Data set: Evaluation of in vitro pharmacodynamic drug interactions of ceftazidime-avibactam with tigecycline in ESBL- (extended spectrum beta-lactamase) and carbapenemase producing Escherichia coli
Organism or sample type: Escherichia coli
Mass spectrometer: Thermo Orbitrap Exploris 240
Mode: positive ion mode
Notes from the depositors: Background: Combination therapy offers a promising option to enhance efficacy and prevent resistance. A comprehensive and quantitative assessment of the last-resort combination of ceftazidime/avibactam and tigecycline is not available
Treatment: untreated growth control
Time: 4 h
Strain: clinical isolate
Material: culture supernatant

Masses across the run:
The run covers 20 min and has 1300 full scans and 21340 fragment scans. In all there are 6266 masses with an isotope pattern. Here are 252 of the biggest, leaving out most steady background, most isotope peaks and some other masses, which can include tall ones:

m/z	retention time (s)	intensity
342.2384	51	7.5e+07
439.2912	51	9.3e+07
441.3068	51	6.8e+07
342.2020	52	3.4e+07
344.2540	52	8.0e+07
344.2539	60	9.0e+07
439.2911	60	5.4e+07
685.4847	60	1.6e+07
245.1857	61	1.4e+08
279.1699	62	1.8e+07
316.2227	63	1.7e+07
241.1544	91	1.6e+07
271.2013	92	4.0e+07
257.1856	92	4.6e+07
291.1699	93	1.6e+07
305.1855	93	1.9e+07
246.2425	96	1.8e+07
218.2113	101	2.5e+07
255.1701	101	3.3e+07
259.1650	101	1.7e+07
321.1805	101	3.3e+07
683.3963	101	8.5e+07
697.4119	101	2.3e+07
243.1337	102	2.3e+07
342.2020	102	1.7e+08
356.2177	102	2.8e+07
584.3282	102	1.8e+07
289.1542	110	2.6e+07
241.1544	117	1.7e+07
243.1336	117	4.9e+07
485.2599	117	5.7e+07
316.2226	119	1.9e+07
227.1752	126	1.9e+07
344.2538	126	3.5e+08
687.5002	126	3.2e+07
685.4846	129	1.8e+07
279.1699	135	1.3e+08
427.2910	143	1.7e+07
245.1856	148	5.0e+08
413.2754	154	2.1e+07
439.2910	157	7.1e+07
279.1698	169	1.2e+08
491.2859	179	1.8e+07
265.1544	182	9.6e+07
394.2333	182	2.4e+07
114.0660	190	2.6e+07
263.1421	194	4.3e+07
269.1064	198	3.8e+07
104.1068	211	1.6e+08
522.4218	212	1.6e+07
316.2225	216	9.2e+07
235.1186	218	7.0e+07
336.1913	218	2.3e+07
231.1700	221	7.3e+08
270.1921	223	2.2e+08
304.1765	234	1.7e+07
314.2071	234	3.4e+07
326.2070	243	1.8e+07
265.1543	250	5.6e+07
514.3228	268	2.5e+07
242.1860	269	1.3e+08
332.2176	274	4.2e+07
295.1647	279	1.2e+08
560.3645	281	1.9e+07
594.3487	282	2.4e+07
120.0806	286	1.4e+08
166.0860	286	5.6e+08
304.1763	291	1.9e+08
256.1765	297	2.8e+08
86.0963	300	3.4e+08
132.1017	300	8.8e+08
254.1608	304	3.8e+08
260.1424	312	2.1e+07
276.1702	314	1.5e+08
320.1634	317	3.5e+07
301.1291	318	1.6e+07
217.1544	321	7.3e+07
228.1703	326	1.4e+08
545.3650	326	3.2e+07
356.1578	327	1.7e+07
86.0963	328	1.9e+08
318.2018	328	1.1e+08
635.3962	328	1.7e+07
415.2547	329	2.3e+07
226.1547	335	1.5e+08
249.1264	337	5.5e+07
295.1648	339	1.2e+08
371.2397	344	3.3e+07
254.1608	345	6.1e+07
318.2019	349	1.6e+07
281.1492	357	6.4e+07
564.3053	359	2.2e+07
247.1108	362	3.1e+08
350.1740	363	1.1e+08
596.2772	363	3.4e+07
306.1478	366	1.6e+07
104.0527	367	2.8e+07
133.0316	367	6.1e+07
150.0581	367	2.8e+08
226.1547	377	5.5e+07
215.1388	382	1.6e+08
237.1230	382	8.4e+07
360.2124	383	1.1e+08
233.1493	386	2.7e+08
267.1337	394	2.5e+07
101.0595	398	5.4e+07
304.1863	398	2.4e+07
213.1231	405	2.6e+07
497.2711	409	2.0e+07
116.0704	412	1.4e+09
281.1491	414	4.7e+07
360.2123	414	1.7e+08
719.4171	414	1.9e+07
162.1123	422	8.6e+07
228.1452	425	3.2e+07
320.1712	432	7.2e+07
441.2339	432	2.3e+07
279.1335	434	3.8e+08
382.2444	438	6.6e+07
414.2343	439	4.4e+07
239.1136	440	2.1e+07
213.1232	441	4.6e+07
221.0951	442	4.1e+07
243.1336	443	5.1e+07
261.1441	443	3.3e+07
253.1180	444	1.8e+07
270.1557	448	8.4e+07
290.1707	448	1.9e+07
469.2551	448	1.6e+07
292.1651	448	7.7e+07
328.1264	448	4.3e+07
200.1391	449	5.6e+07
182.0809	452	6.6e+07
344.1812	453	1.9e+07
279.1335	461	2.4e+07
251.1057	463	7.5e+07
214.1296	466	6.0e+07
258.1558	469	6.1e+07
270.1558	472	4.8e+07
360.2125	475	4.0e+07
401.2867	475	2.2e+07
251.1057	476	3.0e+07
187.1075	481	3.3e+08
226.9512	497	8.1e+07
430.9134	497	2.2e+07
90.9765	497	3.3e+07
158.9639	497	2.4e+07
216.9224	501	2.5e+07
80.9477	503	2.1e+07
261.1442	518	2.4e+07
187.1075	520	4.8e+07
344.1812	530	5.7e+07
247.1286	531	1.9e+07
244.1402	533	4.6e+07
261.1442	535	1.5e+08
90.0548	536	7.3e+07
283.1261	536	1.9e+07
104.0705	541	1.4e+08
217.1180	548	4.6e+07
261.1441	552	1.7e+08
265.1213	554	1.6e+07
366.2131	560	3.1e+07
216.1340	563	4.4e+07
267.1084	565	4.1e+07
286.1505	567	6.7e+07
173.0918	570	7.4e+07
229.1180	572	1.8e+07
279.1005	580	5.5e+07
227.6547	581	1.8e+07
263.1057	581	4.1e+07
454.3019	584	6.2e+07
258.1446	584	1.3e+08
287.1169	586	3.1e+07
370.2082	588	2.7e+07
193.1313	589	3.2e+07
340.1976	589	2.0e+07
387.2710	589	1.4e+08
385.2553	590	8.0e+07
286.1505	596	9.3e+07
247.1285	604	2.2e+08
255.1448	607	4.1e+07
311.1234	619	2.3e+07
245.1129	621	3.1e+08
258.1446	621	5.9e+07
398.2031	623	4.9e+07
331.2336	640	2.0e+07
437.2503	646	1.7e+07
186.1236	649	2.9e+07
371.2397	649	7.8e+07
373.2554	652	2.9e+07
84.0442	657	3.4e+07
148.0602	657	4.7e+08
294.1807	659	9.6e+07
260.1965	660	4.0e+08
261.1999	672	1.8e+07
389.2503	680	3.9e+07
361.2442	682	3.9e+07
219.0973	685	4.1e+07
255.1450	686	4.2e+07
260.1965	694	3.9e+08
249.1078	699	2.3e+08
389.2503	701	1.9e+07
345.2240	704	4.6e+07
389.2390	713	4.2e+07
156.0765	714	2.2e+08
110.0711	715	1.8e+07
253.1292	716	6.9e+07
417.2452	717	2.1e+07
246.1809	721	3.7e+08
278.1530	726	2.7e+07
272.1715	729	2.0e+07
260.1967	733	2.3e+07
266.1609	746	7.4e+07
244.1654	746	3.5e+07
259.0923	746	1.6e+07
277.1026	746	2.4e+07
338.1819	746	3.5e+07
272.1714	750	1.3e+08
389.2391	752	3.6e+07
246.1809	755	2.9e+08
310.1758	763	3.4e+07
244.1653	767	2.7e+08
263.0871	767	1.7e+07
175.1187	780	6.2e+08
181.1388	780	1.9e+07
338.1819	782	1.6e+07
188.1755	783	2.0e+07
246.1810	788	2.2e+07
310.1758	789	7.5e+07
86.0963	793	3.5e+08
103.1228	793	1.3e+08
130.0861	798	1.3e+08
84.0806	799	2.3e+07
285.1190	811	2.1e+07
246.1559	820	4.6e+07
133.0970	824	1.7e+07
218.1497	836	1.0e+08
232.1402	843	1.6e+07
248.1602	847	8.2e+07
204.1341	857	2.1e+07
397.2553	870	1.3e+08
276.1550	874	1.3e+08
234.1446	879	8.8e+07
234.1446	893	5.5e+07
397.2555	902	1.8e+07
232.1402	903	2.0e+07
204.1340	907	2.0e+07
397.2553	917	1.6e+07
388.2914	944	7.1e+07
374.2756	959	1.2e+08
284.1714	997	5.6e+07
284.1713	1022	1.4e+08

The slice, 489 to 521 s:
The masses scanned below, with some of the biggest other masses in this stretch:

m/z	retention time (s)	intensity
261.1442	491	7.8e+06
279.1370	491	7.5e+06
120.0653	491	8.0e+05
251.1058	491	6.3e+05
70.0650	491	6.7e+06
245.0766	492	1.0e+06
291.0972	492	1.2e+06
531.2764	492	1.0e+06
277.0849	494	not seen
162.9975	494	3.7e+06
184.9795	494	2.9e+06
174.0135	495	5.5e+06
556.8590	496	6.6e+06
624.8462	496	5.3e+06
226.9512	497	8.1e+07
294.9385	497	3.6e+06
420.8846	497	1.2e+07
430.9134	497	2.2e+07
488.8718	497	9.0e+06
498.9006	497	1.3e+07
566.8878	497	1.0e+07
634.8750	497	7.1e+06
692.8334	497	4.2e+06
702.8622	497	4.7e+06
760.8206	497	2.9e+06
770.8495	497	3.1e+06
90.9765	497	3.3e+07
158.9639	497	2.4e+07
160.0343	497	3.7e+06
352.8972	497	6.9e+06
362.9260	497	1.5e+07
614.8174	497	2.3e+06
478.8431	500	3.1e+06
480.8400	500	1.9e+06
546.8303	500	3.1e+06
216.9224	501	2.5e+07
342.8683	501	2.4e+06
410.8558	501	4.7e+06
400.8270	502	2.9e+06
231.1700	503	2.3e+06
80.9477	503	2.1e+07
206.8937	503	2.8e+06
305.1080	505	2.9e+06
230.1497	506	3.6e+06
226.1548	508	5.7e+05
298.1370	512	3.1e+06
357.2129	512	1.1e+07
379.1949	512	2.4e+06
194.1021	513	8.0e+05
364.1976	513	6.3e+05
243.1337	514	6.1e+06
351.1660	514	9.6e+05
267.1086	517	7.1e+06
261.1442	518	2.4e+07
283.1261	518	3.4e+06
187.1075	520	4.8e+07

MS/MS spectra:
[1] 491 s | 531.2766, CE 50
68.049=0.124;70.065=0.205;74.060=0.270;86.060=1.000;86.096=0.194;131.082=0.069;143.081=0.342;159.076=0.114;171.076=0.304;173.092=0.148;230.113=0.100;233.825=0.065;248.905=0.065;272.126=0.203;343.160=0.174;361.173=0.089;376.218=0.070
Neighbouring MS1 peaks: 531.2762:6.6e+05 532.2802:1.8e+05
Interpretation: Likely formula C22H38N6O9 ([M+H]+, ion C22H39N6O9+). Class: Carboxylic acids and derivatives.
Annotated peaks: 68.049: C4H6N+; 70.065: C4H8N+; 74.060: C3H8NO+; 86.060: C4H8NO+; 86.096: C5H12N+; 131.082: C5H11N2O2+; 143.081: C6H11N2O2+; 159.076: C6H11N2O3+; 171.076: C7H11N2O3+; 173.092: C7H13N2O3+; 230.113: C9H16N3O4+; 343.160: C14H23N4O6+; 376.218: C15H30N5O6+

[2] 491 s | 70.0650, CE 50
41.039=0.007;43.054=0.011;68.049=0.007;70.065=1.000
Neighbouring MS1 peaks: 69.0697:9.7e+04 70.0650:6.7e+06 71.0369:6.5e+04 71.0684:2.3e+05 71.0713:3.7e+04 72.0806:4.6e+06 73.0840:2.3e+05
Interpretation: Ion formula C4H8N+; adduct and structure open. Possibly formed in the source.
Annotated peaks: 41.039: C3H5+; 43.054: C3H7+; 70.065: C4H8N+ precursor

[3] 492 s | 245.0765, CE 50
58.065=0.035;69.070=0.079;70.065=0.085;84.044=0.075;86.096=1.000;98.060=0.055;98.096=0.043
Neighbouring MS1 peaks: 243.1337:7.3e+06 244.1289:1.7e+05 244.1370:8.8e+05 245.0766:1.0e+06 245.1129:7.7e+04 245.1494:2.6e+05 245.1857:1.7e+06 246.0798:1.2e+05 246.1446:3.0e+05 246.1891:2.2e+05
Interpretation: Likely formula C9H12N2O6 ([M+H]+, ion C9H13N2O6+). The spectrum may be mixed.

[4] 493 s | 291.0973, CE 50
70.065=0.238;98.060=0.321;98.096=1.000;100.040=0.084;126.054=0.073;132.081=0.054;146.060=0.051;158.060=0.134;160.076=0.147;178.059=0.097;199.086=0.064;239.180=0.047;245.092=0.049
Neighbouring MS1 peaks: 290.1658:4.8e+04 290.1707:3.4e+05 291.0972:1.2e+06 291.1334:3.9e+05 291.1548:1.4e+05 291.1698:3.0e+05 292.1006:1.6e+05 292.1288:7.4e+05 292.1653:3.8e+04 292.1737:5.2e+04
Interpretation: Ion formula C14H15N2O5+; adduct and structure open. A better scan would help confirm this.

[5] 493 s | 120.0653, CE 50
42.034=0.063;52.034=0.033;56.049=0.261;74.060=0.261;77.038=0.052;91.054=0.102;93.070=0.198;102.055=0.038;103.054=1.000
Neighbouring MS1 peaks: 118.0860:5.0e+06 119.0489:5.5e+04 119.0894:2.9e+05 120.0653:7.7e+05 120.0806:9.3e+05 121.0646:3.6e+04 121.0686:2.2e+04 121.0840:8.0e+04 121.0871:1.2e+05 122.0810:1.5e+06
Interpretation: Ion formula C4H10NO3+; adduct and structure open. The spectrum may be mixed.

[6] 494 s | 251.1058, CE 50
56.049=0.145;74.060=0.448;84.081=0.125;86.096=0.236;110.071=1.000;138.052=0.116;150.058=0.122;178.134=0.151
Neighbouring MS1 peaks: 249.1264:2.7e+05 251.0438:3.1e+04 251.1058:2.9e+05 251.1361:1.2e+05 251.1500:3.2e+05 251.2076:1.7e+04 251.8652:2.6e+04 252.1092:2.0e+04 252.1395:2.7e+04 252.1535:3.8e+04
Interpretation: Best ion formula, uncertain: C9H19N2O4S+. The spectrum may be mixed.

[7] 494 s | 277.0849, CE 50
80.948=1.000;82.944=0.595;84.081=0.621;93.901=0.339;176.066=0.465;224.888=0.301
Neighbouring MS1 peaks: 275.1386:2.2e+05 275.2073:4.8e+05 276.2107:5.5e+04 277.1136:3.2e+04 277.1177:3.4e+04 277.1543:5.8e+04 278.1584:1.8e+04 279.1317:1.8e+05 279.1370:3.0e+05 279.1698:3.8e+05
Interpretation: Ion formula C10H17N2O5S+; adduct and structure open. A better scan would help confirm this. Some main peaks are unassigned, so the spectrum may be mixed.

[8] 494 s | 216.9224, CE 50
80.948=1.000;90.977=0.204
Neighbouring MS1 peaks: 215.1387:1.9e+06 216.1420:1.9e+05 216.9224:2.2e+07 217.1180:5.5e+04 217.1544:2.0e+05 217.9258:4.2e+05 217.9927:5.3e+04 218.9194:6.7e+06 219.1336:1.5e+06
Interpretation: Likely salt cluster ion: C2O2ClF3Na3+.

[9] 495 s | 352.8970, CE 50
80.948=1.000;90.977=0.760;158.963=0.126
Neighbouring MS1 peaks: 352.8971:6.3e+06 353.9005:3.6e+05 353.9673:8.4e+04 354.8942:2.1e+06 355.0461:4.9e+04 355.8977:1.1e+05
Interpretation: Reads as inorganic or metal-containing ion.

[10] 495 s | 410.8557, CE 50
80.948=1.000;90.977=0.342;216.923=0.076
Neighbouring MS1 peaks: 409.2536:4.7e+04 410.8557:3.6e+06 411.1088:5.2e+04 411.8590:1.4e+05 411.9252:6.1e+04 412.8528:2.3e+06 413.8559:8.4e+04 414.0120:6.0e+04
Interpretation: Reads as inorganic or metal-containing ion.

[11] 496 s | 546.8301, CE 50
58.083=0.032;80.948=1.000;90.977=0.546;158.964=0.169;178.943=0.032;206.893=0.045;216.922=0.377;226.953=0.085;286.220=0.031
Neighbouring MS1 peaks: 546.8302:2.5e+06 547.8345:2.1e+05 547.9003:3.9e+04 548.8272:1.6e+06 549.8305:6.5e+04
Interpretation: Reads as inorganic or metal-containing ion.

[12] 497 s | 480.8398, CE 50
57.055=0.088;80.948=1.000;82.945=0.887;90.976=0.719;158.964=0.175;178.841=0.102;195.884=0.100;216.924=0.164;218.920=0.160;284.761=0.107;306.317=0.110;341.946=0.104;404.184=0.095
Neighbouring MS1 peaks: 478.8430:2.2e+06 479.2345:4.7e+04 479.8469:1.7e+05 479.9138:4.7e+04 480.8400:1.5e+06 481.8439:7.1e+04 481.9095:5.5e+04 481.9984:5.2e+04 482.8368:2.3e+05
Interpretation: Reads as inorganic or metal-containing ion.

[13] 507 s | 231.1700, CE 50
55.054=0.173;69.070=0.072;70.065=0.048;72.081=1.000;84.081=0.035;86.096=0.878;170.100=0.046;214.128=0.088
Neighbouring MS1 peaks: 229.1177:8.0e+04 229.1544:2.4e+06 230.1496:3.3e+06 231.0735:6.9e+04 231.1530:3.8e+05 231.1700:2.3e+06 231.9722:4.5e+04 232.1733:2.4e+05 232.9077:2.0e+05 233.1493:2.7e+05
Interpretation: Tentative: ValylIsoleucine (C11H22N2O3, [M+H]+), CCC(C)C(NC(=O)C(N)C(C)C)C(=O)O, or a close isomer. (Organic acids and derivatives > Carboxylic acids and derivatives).
Annotated peaks: 55.054: C4H7+; 70.065: C4H8N+; 72.081: C4H10N+; 84.081: C5H10N+; 86.096: C5H12N+

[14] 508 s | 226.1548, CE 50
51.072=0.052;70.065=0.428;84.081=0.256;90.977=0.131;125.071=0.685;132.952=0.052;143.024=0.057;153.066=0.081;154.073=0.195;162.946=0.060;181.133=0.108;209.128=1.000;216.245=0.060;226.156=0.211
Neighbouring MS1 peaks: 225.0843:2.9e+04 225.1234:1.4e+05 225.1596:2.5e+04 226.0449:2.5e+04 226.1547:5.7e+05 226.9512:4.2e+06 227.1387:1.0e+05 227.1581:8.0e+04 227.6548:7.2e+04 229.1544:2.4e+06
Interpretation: Likely formula C11H19N3O2 ([M+H]+, ion C11H20N3O2+). Class: Carboxylic acids and derivatives.
Annotated peaks: 70.065: C4H8N+; 84.081: C5H10N+; 125.071: C6H9N2O+; 153.066: C7H9N2O2+; 154.073: C7H10N2O2+•; 181.133: C10H17N2O+; 209.128: C11H17N2O2+; 226.156: C11H20N3O2+ precursor

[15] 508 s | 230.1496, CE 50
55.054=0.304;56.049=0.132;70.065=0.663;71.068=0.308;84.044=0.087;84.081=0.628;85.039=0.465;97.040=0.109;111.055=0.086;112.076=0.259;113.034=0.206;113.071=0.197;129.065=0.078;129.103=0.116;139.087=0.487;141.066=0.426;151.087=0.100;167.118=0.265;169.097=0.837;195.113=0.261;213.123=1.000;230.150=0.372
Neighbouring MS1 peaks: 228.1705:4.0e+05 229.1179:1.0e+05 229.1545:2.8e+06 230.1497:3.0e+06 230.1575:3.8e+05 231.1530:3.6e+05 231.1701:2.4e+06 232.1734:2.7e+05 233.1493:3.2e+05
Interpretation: Likely formula C10H19N3O3 ([M+H]+, ion C10H20N3O3+).
Annotated peaks: 55.054: C4H7+; 56.049: C3H6N+; 70.065: C4H8N+; 84.044: C4H6NO+; 84.081: C5H10N+; 85.039: C3H5N2O+; 97.040: C4H5N2O+; 111.055: C5H7N2O+; 112.076: C6H10NO+; 113.034: C4H5N2O2+; 113.071: C5H9N2O+; 129.065: C5H9N2O2+; 129.103: C6H13N2O+; 139.087: C7H11N2O+; 141.066: C6H9N2O2+; 151.087: C8H11N2O+; 167.118: C9H15N2O+; 169.097: C8H13N2O2+; 195.113: C10H15N2O2+; 213.123: C10H17N2O3+; 230.150: C10H20N3O3+ precursor
Chance of each structure for C10H19N3O3 [M+H]+: CC(O)C1NC(=O)C(CCCCN)NC1=O (in silico) (13%); none of these (87%)

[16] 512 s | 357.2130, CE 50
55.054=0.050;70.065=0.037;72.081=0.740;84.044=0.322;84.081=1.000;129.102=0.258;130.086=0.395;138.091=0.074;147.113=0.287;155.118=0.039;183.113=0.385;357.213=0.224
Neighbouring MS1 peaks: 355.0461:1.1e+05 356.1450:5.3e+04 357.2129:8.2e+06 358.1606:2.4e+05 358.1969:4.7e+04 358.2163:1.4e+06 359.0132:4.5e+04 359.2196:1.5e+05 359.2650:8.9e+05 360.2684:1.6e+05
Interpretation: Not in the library, but it fragments like PyroGlu-Pro-Lys (NCCCCC(NC(=O)C1CCCN1C(=O)C1CCC(=O)N1)C(=O)O) offset by +2.0157 = +H2. 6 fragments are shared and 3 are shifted. So [M+H]+ of C16H28N4O5. Reads as two more hydrogens (a reduced form). Treat the relationship as a lead only.
Annotated peaks: 70.065: C4H8N+; 72.081: C4H10N+; 84.044: C4H6NO+; 84.081: C5H10N+; 129.102: C6H13N2O+; 130.086: C6H12NO2+; 147.113: C6H15N2O2+; 183.113: C9H15N2O2+; 357.213: C16H29N4O5+ precursor

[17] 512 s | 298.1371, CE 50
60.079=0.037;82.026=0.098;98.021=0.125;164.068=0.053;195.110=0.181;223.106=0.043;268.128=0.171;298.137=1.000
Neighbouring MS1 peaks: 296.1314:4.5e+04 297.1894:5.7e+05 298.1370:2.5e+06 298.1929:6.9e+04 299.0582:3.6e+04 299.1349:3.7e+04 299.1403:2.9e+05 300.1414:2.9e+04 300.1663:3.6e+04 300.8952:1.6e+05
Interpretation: Likely formula C11H21N3O5 ([M+Na]+, ion C11H21N3NaO5+).
Annotated peaks: 82.026: C2H5NNaO+; 98.021: C2H5NNaO2+; 164.068: C7H11NNaO2+; 195.110: C8H16N2NaO2+; 223.106: C9H16N2NaO3+; 298.137: C11H21N3NaO5+ precursor
Chance of each structure for C11H21N3O5 [M+Na]+: Ser-Ile-Gly, CCC(C)C(NC(=O)C(N)CO)C(=O)NCC(=O)O (8%); Ser-Leu-Gly, CC(C)CC(NC(=O)C(N)CO)C(=O)NCC(=O)O (4%); none of these (88%)

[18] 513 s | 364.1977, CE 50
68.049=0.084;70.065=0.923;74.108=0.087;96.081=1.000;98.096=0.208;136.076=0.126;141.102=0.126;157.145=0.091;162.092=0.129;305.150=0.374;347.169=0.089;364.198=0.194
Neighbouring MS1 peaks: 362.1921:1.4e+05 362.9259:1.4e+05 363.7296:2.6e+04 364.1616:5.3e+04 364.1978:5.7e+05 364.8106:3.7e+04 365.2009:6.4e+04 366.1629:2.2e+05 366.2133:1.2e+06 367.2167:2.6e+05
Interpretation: Likely formula C17H25N5O4 ([M+H]+, ion C17H26N5O4+). Class: Carboxylic acids and derivatives.
Annotated peaks: 68.049: C4H6N+; 70.065: C4H8N+; 96.081: C6H10N+; 98.096: C6H12N+; 136.076: C8H10NO+; 141.102: C7H13N2O+; 157.145: C7H17N4+; 162.092: C10H12NO+; 305.150: C16H21N2O4+; 364.198: C17H26N5O4+ precursor

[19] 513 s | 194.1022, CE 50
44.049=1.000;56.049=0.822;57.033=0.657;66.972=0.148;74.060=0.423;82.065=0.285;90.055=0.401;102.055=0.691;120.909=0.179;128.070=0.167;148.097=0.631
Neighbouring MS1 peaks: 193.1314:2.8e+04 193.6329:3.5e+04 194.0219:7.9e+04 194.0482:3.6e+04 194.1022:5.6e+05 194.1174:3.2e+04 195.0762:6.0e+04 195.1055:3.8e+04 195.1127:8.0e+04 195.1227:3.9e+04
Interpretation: Likely formula C7H15NO5 ([M+H]+, ion C7H16NO5+). Class: Carboxylic acids and derivatives.
Annotated peaks: 44.049: C2H6N+; 56.049: C3H6N+; 57.033: C3H5O+; 74.060: C3H8NO+; 82.065: C5H8N+; 90.055: C3H8NO2+; 102.055: C4H8NO2+; 128.070: C6H10NO2+; 148.097: C6H14NO3+
Chance of each structure for C7H15NO5 [M+H]+: CC(NCC(O)C(O)CO)C(=O)O (32%); CC(NC(CO)(CO)CO)C(=O)O (16%); CC(O)C(=O)NC(CO)(CO)CO (4%); none of these (48%)

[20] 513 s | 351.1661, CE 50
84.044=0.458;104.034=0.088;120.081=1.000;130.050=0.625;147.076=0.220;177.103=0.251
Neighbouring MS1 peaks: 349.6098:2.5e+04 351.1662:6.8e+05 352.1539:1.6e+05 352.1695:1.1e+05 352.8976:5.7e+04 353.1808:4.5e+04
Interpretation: Likely formula C16H22N4O5 ([M+H]+, ion C16H23N4O5+).
Annotated peaks: 84.044: C4H6NO+; 104.034: C3H6NO3+; 120.081: C8H10N+; 130.050: C5H8NO3+; 147.076: C5H11N2O3+; 177.103: C10H13N2O+
Chance of each structure for C16H22N4O5 [M+H]+: Gly-Phe-Gln, NCC(=O)NC(Cc1ccccc1)C(=O)NC(CCC(N)=O)C(=O)O (15%); Phe-Gly-Gln, NC(=O)CCC(NC(=O)CNC(=O)C(N)Cc1ccccc1)C(=O)O (6%); none of these (79%)

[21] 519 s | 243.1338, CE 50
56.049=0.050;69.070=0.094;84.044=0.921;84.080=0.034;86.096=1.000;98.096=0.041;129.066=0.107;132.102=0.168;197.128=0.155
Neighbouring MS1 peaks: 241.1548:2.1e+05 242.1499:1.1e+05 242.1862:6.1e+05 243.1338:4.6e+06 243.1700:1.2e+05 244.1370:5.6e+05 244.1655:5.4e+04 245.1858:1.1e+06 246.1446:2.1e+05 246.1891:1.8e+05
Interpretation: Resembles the [M+H]+ spectrum of Pyroglutamylvaline (CC(C)C(NC(=O)C1CCC(=O)N1)C(=O)O, m/z 229.1183); the precursor differs by +CH2. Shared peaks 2, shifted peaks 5. That gives C11H18N2O4 ([M+H]+). Treat the relationship as a lead only.
Annotated peaks: 56.049: C3H6N+; 69.070: C5H9+; 84.044: C4H6NO+; 84.080: C5H10N+; 86.096: C5H12N+; 129.066: C5H9N2O2+; 132.102: C6H14NO2+; 197.128: C10H17N2O2+

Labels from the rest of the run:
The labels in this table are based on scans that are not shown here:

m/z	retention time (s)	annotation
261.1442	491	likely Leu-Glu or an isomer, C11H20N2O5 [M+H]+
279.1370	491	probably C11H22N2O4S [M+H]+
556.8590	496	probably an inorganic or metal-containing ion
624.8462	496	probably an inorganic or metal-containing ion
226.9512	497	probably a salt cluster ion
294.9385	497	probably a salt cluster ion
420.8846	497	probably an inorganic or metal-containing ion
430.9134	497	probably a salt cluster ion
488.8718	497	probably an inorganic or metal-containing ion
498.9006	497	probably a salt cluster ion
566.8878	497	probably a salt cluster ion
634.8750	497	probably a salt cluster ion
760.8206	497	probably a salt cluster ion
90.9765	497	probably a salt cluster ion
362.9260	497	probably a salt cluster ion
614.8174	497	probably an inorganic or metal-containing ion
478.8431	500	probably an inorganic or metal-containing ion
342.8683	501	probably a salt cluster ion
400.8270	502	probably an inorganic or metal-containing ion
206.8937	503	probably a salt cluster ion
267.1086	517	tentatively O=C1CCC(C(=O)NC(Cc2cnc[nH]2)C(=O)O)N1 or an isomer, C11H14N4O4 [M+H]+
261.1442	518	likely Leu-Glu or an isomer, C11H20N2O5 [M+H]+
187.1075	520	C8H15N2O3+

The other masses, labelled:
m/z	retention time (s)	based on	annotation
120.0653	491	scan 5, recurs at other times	probably C4H10NO3+ (the spectrum may be mixed) (perhaps background, or a peak's tail)
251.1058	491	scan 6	tentatively C9H19N2O4S+ (the spectrum may be mixed)
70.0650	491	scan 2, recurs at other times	C4H8N+ (perhaps background, or a peak's tail)
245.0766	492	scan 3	probably C9H12N2O6 [M+H]+ (the spectrum may be mixed)
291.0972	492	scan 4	probably C14H15N2O5+
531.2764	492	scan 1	probably C22H38N6O9 [M+H]+
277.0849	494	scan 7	probably C10H17N2O5S+ (the spectrum may be mixed) (not in the survey scan, so doubtful)
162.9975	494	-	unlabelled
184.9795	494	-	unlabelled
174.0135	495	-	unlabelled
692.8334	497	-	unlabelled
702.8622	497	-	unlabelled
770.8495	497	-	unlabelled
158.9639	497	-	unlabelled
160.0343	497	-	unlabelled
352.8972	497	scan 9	probably an inorganic or metal-containing ion
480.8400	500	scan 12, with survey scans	probably an isotope peak of 478.8431
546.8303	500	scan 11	probably an inorganic or metal-containing ion
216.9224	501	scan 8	probably a salt cluster ion
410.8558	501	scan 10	probably an inorganic or metal-containing ion
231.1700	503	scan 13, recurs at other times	tentatively ValylIsoleucine or an isomer, C11H22N2O3 [M+H]+ (perhaps background, or a peak's tail)
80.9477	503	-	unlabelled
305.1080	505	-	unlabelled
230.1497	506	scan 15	probably C10H19N3O3 [M+H]+
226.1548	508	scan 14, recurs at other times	probably C11H19N3O2 [M+H]+ (perhaps background, or a peak's tail)
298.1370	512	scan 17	probably C11H21N3O5 [M+Na]+
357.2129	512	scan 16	probably C16H28N4O5 [M+H]+
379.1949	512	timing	probably [M+Na]+ of the molecule that gives 357.2129 (C16H28N4O5)
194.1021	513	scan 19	probably C7H15NO5 [M+H]+
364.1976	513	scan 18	probably C17H25N5O4 [M+H]+
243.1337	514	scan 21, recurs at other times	probably C11H18N2O4 [M+H]+ (perhaps background, or a peak's tail)
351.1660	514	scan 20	probably C16H22N4O5 [M+H]+
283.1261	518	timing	probably [M+Na]+ of the molecule that gives 261.1442 (likely Leu-Glu or an isomer)

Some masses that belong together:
- At 512 s, 2 masses probably come from one molecule, C16H28N4O5: 357.2129 [M+H]+ and 379.1949 [M+Na]+.
- At 518 s, 2 masses probably come from one molecule, likely Leu-Glu or an isomer (C11H20N2O5): 261.1442 [M+H]+ and 283.1261 [M+Na]+.